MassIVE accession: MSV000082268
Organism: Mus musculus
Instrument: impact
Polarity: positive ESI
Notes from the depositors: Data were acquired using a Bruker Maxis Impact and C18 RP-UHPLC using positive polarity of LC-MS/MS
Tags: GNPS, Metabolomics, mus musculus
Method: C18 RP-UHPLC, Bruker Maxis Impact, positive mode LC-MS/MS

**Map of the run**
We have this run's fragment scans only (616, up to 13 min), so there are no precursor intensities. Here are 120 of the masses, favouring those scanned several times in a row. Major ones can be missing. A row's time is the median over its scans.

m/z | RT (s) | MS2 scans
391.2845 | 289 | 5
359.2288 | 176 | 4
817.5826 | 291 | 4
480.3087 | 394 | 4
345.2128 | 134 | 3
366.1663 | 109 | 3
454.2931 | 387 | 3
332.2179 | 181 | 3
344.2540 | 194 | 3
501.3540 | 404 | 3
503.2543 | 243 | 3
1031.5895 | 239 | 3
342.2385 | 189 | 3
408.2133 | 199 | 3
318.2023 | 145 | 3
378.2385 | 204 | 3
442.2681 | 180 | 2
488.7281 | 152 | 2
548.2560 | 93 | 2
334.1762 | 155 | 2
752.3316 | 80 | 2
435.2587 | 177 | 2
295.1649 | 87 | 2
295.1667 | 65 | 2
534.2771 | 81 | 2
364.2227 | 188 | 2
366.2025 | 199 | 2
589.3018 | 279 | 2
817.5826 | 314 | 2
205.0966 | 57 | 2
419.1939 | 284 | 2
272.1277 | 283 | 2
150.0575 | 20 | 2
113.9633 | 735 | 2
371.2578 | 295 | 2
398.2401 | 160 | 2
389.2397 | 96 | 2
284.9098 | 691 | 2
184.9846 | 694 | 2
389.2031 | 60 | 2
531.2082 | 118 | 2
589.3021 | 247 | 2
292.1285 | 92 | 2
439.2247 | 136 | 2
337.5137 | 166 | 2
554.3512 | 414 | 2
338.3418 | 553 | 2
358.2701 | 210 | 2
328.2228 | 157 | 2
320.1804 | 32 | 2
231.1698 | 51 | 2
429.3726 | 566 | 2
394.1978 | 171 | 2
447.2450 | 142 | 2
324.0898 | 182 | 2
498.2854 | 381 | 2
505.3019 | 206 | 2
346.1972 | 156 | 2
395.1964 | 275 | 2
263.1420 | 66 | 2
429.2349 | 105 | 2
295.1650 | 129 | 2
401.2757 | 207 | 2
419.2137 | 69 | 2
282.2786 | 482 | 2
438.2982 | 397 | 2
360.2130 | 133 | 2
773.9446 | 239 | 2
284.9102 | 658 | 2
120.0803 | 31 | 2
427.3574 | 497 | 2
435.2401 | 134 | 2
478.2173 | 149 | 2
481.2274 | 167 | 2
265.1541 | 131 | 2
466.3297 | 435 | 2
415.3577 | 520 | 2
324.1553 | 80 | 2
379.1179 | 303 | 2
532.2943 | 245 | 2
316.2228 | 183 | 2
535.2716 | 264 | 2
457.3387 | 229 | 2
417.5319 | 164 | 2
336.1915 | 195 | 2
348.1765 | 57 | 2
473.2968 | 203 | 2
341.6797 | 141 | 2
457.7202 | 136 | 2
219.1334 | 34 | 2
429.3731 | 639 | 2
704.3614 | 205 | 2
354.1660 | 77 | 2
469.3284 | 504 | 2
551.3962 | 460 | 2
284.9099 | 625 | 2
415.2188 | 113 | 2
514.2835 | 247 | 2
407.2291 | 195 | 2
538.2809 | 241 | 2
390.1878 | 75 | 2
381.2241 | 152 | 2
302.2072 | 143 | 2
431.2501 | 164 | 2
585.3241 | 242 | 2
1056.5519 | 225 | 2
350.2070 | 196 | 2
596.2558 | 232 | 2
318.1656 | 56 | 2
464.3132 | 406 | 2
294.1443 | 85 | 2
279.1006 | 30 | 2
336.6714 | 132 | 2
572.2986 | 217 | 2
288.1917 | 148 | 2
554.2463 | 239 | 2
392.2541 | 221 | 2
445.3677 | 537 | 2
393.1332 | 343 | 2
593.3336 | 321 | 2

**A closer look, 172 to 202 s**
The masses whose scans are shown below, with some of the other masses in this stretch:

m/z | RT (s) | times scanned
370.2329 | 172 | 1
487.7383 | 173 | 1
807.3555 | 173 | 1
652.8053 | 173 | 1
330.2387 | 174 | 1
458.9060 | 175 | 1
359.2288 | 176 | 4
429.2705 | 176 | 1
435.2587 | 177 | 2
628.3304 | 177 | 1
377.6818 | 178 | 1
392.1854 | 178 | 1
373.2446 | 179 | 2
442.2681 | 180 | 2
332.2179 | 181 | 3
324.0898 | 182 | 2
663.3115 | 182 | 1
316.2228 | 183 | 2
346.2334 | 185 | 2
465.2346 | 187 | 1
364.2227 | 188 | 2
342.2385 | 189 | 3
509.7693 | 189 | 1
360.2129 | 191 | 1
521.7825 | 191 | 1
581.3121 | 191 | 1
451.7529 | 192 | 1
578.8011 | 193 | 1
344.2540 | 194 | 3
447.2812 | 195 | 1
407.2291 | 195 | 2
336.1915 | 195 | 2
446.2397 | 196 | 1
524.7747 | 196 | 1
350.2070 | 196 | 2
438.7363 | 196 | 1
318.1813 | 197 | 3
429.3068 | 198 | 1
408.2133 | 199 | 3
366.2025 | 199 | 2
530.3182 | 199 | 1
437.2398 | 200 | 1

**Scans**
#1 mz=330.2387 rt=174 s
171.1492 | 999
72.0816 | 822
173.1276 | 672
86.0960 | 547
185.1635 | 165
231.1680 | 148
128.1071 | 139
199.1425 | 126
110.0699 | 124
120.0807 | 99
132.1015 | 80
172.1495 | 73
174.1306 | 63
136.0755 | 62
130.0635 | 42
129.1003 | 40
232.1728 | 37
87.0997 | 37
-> Ion C16H32N3O4+, likely [M+H]+ of C16H31N3O4; structure open.
Peak formulas, by exact mass: 86.0960 C5H12N+; 128.1071 C7H14NO+; 132.1015 C6H14NO2+; 136.0755 C8H10NO+; 171.1492 C9H19N2O+; 173.1276 C8H17N2O2+; 185.1635 C10H21N2O+; 199.1425 C10H19N2O2+

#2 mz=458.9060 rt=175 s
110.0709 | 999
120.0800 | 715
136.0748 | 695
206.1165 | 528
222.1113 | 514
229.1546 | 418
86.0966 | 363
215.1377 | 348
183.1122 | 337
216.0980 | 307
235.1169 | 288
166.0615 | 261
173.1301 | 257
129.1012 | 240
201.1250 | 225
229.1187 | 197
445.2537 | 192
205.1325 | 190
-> Low-mass fragments fit 110.0709 C5H8N3+, 86.0966 C5H12N+. Possible markers: 110.0709 (histidine immonium), 86.0966 (leucine or isoleucine immonium). No formula scored well. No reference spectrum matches.

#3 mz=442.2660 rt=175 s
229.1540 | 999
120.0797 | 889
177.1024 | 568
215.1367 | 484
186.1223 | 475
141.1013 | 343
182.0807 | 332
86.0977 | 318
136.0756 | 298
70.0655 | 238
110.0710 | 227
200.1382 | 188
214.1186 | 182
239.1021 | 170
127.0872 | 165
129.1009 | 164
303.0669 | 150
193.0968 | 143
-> Ion C20H36N5O6+, likely [M+H]+ of C20H35N5O6; structure open. This scan alone may not settle the call.
Ranked candidates for C20H35N5O6 [M+H]+: CCC(C)C(NC(=O)C1CCCN1C(=O)C(NC(=O)C(N)CC(N)=O)C(C)C)C(=O)O (in silico) 9%; CC(C)CC(NC(=O)C1CCCN1C(=O)C(NC(=O)C(N)CC(N)=O)C(C)C)C(=O)O (in silico) 6%; none of these 85%
Peak formulas, by exact mass: 70.0655 C4H8N+; 110.0710 C5H8N3+; 129.1009 C6H13N2O+; 136.0756 C8H10NO+; 141.1013 C7H13N2O+; 177.1024 C10H13N2O+; 182.0807 C9H12NO3+; 186.1223 C8H16N3O2+; 193.0968 C10H13N2O2+; 200.1382 C9H18N3O2+; 214.1186 C9H16N3O3+; 229.1540 C11H21N2O3+; 239.1021 C11H15N2O4+

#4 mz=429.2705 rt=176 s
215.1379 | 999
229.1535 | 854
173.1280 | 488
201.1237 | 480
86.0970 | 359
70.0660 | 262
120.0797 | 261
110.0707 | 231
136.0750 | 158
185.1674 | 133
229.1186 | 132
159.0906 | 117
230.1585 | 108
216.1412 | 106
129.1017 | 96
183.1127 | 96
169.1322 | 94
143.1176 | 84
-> The ion is C20H37N4O6+.
Peak formulas, by exact mass: 86.0970 C5H12N+; 110.0707 C5H8N3+; 129.1017 C6H13N2O+; 136.0750 C8H10NO+; 143.1176 C7H15N2O+; 159.0906 C10H11N2+; 169.1322 C9H17N2O+; 173.1280 C8H17N2O2+; 183.1127 C9H15N2O2+; 215.1379 C10H19N2O3+; 229.1535 C11H21N2O3+

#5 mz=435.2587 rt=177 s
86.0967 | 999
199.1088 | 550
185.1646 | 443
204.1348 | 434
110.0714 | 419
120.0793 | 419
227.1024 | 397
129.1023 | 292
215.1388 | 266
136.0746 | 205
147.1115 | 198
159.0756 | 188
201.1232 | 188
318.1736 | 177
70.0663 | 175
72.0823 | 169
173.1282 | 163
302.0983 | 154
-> Low-mass fragments fit 159.0756 C6H11N2O3+, 129.1023 C6H13N2O+, 86.0967 C5H12N+. Possible markers: 86.0967 (leucine or isoleucine immonium). No formula scored well. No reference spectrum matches.

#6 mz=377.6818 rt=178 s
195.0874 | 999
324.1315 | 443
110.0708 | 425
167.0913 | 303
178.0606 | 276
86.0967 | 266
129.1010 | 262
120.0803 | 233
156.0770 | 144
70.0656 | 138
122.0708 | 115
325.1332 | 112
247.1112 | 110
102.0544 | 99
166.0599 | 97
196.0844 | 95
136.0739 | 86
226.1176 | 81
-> Low-mass fragments fit 122.0708 C6H8N3+, 110.0708 C5H8N3+, 102.0544 C4H8NO2+, 86.0967 C5H12N+, 70.0656 C4H8N+. Possible markers: 110.0708 (histidine immonium), 86.0967 (leucine or isoleucine immonium). No formula scored well. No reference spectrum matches.

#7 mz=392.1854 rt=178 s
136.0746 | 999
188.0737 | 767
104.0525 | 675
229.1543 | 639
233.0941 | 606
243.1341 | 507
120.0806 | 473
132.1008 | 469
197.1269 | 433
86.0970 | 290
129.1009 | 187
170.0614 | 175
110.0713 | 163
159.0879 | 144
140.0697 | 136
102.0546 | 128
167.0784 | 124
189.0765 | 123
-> Ion C16H30N3O6S+, likely [M+H]+ of C16H29N3O6S; structure open.
Peak formulas, by exact mass: 86.0970 C5H12N+; 102.0546 C4H8NO2+; 104.0525 C4H10NS+; 110.0713 C5H8N3+; 129.1009 C6H13N2O+; 132.1008 C6H14NO2+; 136.0746 C8H10NO+; 140.0697 C7H10NO2+; 188.0737 C8H14NO2S+; 197.1269 C10H17N2O2+; 229.1543 C11H21N2O3+; 233.0941 C9H17N2O3S+; 243.1341 C11H19N2O4+

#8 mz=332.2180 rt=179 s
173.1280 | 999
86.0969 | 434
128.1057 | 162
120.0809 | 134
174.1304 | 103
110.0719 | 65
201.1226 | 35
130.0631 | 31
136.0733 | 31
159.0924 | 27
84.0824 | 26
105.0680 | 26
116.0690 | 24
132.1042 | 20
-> Tentative composition C15H30N3O5+. This scan alone may not settle the call.
Ranked candidates for C15H29N3O5 [M+H]+: Ser-Ile-Ile, CCC(C)C(NC(=O)C(NC(=O)C(N)CO)C(C)CC)C(=O)O 24%; Ser-Ile-Leu, CCC(C)C(NC(=O)C(N)CO)C(=O)NC(CC(C)C)C(=O)O 7%; Ser-Leu-Leu, CC(C)CC(NC(=O)C(CC(C)C)NC(=O)C(N)CO)C(=O)O 7%; Thr-Val-Leu, CC(C)CC(NC(=O)C(NC(=O)C(N)C(C)O)C(C)C)C(=O)O 6%; Ser-Leu-Ile, CCC(C)C(NC(=O)C(CC(C)C)NC(=O)C(N)CO)C(=O)O 5%; none of these 51%
Peak formulas, by exact mass: 86.0969 C5H12N+; 128.1057 C7H14NO+; 173.1280 C8H17N2O2+

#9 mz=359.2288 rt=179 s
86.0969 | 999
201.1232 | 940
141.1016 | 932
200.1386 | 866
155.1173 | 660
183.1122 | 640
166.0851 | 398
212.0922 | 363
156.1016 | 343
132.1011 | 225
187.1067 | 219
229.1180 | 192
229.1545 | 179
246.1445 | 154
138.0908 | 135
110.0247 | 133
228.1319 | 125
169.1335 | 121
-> [M+H]+ of C16H30N4O5; a weak lead is Asn-Ile-Leu, CCC(C)C(NC(=O)C(N)CC(N)=O)C(=O)NC(CC(C)C)C(=O)O or something close to it. Likely class: Polypeptides.
Peak formulas, by exact mass: 86.0969 C5H12N+; 132.1011 C6H14NO2+; 138.0908 C8H12NO+; 141.1016 C7H13N2O+; 155.1173 C8H15N2O+; 156.1016 C8H14NO2+; 166.0851 C9H12NO2+; 169.1335 C9H17N2O+; 183.1122 C9H15N2O2+; 187.1067 C8H15N2O3+; 200.1386 C9H18N3O2+; 201.1232 C9H17N2O3+; 229.1180 C10H17N2O4+; 229.1545 C11H21N2O3+; 246.1445 C10H20N3O4+

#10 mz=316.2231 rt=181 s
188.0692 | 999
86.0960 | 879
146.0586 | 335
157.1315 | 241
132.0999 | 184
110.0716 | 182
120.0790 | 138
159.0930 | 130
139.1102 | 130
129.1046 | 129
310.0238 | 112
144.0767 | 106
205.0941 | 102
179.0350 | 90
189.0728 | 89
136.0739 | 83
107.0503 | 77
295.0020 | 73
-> The ion is C15H30N3O4+. This scan alone may not settle the call.

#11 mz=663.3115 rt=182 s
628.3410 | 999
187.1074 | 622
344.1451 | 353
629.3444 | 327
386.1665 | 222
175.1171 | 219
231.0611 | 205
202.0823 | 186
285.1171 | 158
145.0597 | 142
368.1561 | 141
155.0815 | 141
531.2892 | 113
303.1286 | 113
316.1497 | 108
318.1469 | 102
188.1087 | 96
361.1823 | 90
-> Low-mass fragments fit 145.0597 C5H9N2O3+. No formula scored well. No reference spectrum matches.

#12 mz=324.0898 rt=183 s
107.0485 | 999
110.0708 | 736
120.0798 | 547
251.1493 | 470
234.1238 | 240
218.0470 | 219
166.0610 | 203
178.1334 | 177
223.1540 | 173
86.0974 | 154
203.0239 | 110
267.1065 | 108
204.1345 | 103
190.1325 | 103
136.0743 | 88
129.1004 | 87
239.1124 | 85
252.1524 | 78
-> Tentative composition C15H18NO5S+. This scan alone may not settle the call.
Peak formulas, by exact mass: 107.0485 C7H7O+; 136.0743 C8H10NO+; 166.0610 C9H10O3+•; 203.0239 C7H9NO4S+•; 218.0470 C8H12NO4S+; 234.1238 C14H18O3+•

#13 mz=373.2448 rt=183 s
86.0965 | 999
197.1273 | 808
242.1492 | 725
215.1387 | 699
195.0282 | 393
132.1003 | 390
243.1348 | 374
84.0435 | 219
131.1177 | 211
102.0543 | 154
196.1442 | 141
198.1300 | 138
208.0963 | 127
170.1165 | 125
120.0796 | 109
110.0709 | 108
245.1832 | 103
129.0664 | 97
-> Ion C17H33N4O5+, likely [M+H]+ of C17H32N4O5; structure open.
Peak formulas, by exact mass: 84.0435 C4H6NO+; 86.0965 C5H12N+; 102.0543 C4H8NO2+; 110.0709 C5H8N3+; 129.0664 C5H9N2O2+; 131.1177 C6H15N2O+; 170.1165 C9H16NO2+; 195.0282 C9H7O5+; 196.1442 C10H18N3O+; 197.1273 C10H17N2O2+; 215.1387 C10H19N2O3+; 242.1492 C11H20N3O3+; 243.1348 C14H17N3O+•

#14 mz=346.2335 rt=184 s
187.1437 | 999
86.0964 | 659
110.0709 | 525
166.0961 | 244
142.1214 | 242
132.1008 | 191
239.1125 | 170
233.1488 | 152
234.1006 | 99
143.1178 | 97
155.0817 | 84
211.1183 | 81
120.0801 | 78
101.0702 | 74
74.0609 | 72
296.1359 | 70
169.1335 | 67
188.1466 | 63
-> Ion C16H32N3O5+, likely [M+H]+ of C16H31N3O5; structure open.
Peak formulas, by exact mass: 86.0964 C5H12N+; 101.0702 C4H9N2O+; 110.0709 C5H8N3+; 132.1008 C6H14NO2+; 142.1214 C8H16NO+; 143.1178 C7H15N2O+; 155.0817 C7H11N2O2+; 166.0961 C8H12N3O+; 169.1335 C9H17N2O+; 187.1437 C9H19N2O2+; 233.1488 C10H21N2O4+

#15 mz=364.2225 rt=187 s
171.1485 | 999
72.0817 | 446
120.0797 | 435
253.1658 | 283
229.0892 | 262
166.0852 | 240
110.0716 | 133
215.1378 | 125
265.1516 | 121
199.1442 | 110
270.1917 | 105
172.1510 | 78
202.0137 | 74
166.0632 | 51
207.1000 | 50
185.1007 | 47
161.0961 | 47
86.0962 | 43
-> Ion C19H30N3O4+, likely [M+H]+ of C19H29N3O4; structure open.
Ranked candidates for C19H29N3O4 [M+H]+: Val-Val-Phe, CC(C)C(N)C(=O)NC(C(=O)NC(Cc1ccccc1)C(=O)O)C(C)C 29%; none of these 71%
Peak formulas, by exact mass: 86.0962 C5H12N+; 110.0716 C5H8N3+; 161.0961 C11H13O+; 166.0852 C9H12NO2+; 171.1485 C9H19N2O+; 199.1442 C10H19N2O2+; 207.1000 C12H15O3+; 215.1378 C10H19N2O3+; 253.1658 C14H23NO3+•

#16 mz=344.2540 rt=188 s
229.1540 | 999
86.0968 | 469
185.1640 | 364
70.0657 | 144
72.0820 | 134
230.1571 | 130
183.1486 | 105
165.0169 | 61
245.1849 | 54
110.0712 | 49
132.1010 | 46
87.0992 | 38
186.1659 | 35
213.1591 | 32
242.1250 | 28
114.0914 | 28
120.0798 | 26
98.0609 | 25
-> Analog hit: diprotin A | CCC(C)C(N)C(=O)N1CCCC1C(=O)NC(C(=O)O)C(C)CC | [M+H]+ | delta +2.0157 | +H2. Likely C17H33N3O4, observed as [M+H]+. The scaffold is a hypothesis.
Peak formulas, by exact mass: 70.0657 C4H8N+; 86.0968 C5H12N+; 132.1010 C6H14NO2+; 183.1486 C10H19N2O+; 185.1640 C10H21N2O+; 213.1591 C11H21N2O2+; 229.1540 C11H21N2O3+

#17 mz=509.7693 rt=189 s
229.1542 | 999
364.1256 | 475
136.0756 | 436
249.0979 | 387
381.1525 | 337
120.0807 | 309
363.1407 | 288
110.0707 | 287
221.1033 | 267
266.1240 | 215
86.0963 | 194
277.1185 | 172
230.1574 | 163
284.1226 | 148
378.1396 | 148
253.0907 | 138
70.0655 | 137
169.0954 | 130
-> Low-mass fragments fit 136.0756 C8H10NO+, 110.0707 C5H8N3+, 86.0963 C5H12N+, 70.0655 C4H8N+. Possible markers: 136.0756 (tyrosine immonium), 110.0707 (histidine immonium), 86.0963 (leucine or isoleucine immonium). No formula scored well. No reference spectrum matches.

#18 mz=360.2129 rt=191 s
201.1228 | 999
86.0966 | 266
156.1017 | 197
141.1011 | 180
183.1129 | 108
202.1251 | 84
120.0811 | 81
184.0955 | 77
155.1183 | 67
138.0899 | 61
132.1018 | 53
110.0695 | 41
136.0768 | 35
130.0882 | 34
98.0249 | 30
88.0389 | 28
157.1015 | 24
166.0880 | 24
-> Ion C16H30N3O6+, likely [M+H]+ of C16H29N3O6; structure open. Likely class: Polypeptides.
Ranked candidates for C16H29N3O6 [M+H]+: Asp-Ile-Ile, CCC(C)C(NC(=O)C(NC(=O)C(N)CC(=O)O)C(C)CC)C(=O)O 11%; Asp-Leu-Ile, CCC(C)C(NC(=O)C(CC(C)C)NC(=O)C(N)CC(=O)O)C(=O)O 8%; Asp-Leu-Leu, CC(C)CC(NC(=O)C(CC(C)C)NC(=O)C(N)CC(=O)O)C(=O)O 7%; Asp-Ile-Leu, CCC(C)C(NC(=O)C(N)CC(=O)O)C(=O)NC(CC(C)C)C(=O)O 7%; none of these 67%
Peak formulas, by exact mass: 86.0966 C5H12N+; 132.1018 C6H14NO2+; 138.0899 C8H12NO+; 141.1011 C7H13N2O+; 156.1017 C8H14NO2+; 183.1129 C9H15N2O2+; 184.0955 C9H14NO3+; 201.1228 C9H17N2O3+

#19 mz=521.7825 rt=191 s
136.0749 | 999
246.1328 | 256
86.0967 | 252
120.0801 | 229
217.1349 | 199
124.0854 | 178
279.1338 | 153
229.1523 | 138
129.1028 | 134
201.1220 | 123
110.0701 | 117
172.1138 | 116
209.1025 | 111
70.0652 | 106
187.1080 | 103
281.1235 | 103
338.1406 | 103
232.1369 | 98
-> Low-mass fragments fit 110.0701 C5H8N3+, 86.0967 C5H12N+, 70.0652 C4H8N+. Possible markers: 86.0967 (leucine or isoleucine immonium). No formula scored well. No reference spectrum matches.

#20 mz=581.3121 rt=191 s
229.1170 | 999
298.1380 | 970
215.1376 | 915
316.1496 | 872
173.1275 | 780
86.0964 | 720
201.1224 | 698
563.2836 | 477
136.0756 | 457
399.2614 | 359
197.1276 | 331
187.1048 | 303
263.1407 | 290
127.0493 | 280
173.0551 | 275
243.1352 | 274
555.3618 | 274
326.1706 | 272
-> Low-mass fragments fit 173.0551 C6H9N2O4+, 136.0756 C8H10NO+, 127.0493 C5H7N2O2+, 86.0964 C5H12N+. Possible markers: 136.0756 (tyrosine immonium), 86.0964 (leucine or isoleucine immonium). No formula scored well. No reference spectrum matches.

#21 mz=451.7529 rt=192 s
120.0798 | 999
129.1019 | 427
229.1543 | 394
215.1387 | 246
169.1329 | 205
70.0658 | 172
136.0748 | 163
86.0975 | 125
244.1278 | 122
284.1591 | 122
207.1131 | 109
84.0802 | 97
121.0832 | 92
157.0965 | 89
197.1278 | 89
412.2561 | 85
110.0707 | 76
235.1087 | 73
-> Low-mass fragments fit 169.1329 C9H17N2O+, 157.0965 C7H13N2O2+, 129.1019 C6H13N2O+, 110.0707 C5H8N3+, 84.0802 C5H10N+. No formula scored well. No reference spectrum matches.

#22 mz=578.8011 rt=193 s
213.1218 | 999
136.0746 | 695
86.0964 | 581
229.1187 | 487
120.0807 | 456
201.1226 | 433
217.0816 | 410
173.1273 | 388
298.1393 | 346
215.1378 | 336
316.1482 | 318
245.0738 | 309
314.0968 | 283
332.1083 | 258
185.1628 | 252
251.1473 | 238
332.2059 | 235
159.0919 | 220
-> Low-mass fragments fit 86.0964 C5H12N+. Possible markers: 86.0964 (leucine or isoleucine immonium). No formula scored well. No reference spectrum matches.

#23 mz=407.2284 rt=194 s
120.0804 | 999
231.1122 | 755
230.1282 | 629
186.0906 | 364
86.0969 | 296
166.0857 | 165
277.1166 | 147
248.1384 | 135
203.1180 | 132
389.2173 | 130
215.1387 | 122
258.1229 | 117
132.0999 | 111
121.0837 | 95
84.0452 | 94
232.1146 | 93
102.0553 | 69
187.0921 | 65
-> Ion C20H31N4O5+, likely [M+H]+ of C20H30N4O5; structure open. Likely class: Polypeptides.
Ranked candidates for C20H30N4O5 [M+H]+: Gln-Phe-Leu, CC(C)CC(NC(=O)C(Cc1ccccc1)NC(=O)C(N)CCC(N)=O)C(=O)O 10%; Gln-Phe-Ile, CCC(C)C(NC(=O)C(Cc1ccccc1)NC(=O)C(N)CCC(N)=O)C(=O)O 6%; none of these 84%
Peak formulas, by exact mass: 86.0969 C5H12N+; 102.0553 C4H8NO2+; 166.0857 C9H12NO2+; 186.0906 C12H12NO+; 203.1180 C12H15N2O+; 215.1387 C10H19N2O3+; 230.1282 C13H16N3O+; 231.1122 C13H15N2O2+; 248.1384 C13H18N3O2+; 258.1229 C14H16N3O2+; 277.1166 C14H17N2O4+; 389.2173 C20H29N4O4+ (H2O lost)

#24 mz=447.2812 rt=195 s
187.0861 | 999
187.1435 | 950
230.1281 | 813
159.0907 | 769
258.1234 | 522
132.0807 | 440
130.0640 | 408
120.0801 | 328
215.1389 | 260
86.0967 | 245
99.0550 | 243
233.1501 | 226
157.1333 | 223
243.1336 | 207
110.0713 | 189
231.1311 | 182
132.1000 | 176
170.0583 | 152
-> Ion C20H39N4O7+, likely [M+H]+ of C20H38N4O7; structure open. This scan alone may not settle the call.
Peak formulas, by exact mass: 86.0967 C5H12N+; 99.0550 C4H7N2O+; 110.0713 C5H8N3+; 130.0640 C9H8N+; 132.0807 C9H10N+; 157.1333 C8H17N2O+; 159.0907 C10H11N2+; 170.0583 C9H6N4+•; 187.0861 C11H11N2O+; 187.1435 C9H19N2O2+; 215.1389 C10H19N2O3+; 230.1281 C13H16N3O+; 243.1336 C11H19N2O4+

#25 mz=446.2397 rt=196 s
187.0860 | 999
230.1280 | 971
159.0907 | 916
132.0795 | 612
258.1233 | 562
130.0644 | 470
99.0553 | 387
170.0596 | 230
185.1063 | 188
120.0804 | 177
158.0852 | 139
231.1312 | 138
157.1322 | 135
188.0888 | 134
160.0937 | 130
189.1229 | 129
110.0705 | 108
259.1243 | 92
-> Ion C22H32N5O5+, likely [M+H]+ of C22H31N5O5; structure open. Likely class: Polypeptides.
Ranked candidates for C22H31N5O5 [M+H]+: CC(N)C(=O)NC(Cc1c[nH]c2ccccc12)C(=O)NC(C)C(=O)NC(C(=O)O)C(C)C (in silico) 21%; none of these 79%
Peak formulas, by exact mass: 99.0553 C4H7N2O+; 110.0705 C5H8N3+; 130.0644 C9H8N+; 132.0795 C9H10N+; 157.1322 C8H17N2O+; 159.0907 C10H11N2+; 170.0596 C11H8NO+; 185.1063 C12H13N2+; 187.0860 C11H11N2O+; 189.1229 C8H17N2O3+; 230.1280 C13H16N3O+; 258.1233 C14H16N3O2+

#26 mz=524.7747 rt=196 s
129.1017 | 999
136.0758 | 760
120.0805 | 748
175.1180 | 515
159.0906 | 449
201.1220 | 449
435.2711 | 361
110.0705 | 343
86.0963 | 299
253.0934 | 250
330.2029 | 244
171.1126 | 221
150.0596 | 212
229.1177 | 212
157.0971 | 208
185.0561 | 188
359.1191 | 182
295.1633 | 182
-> Low-mass fragments fit 159.0906 C10H11N2+, 136.0758 C8H10NO+, 129.1017 C6H13N2O+, 110.0705 C5H8N3+, 86.0963 C5H12N+. Possible markers: 159.0906 (tryptophan immonium), 136.0758 (tyrosine immonium), 110.0705 (histidine immonium). No formula scored well. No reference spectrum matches.

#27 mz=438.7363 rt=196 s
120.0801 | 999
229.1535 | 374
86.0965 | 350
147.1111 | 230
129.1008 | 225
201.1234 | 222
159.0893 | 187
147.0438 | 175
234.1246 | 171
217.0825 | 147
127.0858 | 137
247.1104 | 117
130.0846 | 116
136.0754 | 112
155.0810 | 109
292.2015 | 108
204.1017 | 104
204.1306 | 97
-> Low-mass fragments fit 155.0810 C7H11N2O2+, 136.0754 C8H10NO+, 86.0965 C5H12N+. Possible markers: 86.0965 (leucine or isoleucine immonium). No formula scored well. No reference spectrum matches.

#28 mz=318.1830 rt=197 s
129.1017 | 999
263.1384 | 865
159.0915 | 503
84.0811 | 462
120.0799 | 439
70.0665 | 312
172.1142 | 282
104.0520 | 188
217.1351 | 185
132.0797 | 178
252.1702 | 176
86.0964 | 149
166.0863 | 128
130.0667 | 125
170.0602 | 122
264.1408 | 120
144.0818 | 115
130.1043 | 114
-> Low-mass fragments fit 166.0863 C9H12NO2+, 159.0915 C10H11N2+, 132.0797 C9H10N+, 129.1017 C6H13N2O+, 86.0964 C5H12N+, 84.0811 C5H10N+. Possible markers: 159.0915 (tryptophan immonium), 84.0811 (lysine or pipecolate immonium). No formula scored well. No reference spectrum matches.

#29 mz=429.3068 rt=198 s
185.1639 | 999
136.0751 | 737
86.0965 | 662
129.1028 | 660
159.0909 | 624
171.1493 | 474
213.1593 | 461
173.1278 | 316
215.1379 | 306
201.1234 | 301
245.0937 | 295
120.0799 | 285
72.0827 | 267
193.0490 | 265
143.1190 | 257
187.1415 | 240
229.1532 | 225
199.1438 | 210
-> Ion C21H41N4O5+, likely [M+H]+ of C21H40N4O5; structure open.
Peak formulas, by exact mass: 86.0965 C5H12N+; 136.0751 C8H10NO+; 159.0909 C10H11N2+; 171.1493 C9H19N2O+; 173.1278 C8H17N2O2+; 185.1639 C10H21N2O+; 193.0490 C10H9O4+; 199.1438 C10H19N2O2+; 201.1234 C9H17N2O3+; 213.1593 C11H21N2O2+; 215.1379 C10H19N2O3+; 229.1532 C11H21N2O3+

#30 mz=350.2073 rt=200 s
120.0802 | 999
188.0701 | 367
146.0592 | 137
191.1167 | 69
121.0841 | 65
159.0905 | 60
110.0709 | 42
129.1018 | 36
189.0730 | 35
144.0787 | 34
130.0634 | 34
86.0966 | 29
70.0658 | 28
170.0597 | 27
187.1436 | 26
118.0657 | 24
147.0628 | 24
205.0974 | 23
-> [M+H]+ of C18H27N3O4; a weak lead is Ala-Phe-Leu, CC(C)CC(NC(=O)C(Cc1ccccc1)NC(=O)C(C)N)C(=O)O or something close to it.
Ranked candidates for C18H27N3O4 [M+H]+: Ala-Phe-Leu, CC(C)CC(NC(=O)C(Cc1ccccc1)NC(=O)C(C)N)C(=O)O 6%; Ala-Phe-Ile, CCC(C)C(NC(=O)C(Cc1ccccc1)NC(=O)C(C)N)C(=O)O 4%; none of these 90%
Peak formulas, by exact mass: 110.0709 C5H8N3+; 146.0592 C9H8NO+; 159.0905 C10H11N2+; 188.0701 C11H10NO2+; 191.1167 C11H15N2O+

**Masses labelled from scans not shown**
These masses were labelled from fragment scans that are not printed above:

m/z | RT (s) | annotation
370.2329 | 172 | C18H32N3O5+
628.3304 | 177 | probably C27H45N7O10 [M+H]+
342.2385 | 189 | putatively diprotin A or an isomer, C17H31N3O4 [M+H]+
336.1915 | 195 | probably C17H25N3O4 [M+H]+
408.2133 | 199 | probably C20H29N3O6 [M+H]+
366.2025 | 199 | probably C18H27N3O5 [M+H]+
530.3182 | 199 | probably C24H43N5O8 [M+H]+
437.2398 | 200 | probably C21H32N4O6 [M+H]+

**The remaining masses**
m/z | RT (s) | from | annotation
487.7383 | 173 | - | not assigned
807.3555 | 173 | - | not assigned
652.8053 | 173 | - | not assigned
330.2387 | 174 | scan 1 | probably C16H31N3O4 [M+H]+
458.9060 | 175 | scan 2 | not assigned
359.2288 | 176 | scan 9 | tentatively Asn-Ile-Leu or an isomer, C16H30N4O5 [M+H]+
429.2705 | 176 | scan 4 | C20H37N4O6+
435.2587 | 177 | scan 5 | not assigned
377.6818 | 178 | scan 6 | not assigned
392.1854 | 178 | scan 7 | probably C16H29N3O6S [M+H]+
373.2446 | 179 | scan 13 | probably C17H32N4O5 [M+H]+
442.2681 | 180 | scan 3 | probably C20H35N5O6 [M+H]+
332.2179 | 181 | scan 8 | tentatively C15H30N3O5+
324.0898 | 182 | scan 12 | tentatively C15H18NO5S+
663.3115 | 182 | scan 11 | not assigned
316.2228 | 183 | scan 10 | probably C15H30N3O4+
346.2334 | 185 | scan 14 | probably C16H31N3O5 [M+H]+
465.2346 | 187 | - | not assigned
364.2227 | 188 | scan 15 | probably C19H29N3O4 [M+H]+
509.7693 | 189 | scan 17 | not assigned
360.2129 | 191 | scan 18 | probably C16H29N3O6 [M+H]+
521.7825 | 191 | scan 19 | not assigned
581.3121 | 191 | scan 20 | not assigned
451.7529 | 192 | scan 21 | not assigned
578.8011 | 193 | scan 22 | not assigned
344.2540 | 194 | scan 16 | probably C17H33N3O4 [M+H]+
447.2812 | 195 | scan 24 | probably C20H38N4O7 [M+H]+
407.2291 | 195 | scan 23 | probably C20H30N4O5 [M+H]+
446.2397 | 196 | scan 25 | probably C22H31N5O5 [M+H]+
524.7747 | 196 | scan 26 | not assigned
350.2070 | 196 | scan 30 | tentatively Ala-Phe-Leu or an isomer, C18H27N3O4 [M+H]+
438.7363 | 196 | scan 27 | not assigned
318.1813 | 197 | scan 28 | not assigned
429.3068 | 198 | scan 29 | probably C21H40N4O5 [M+H]+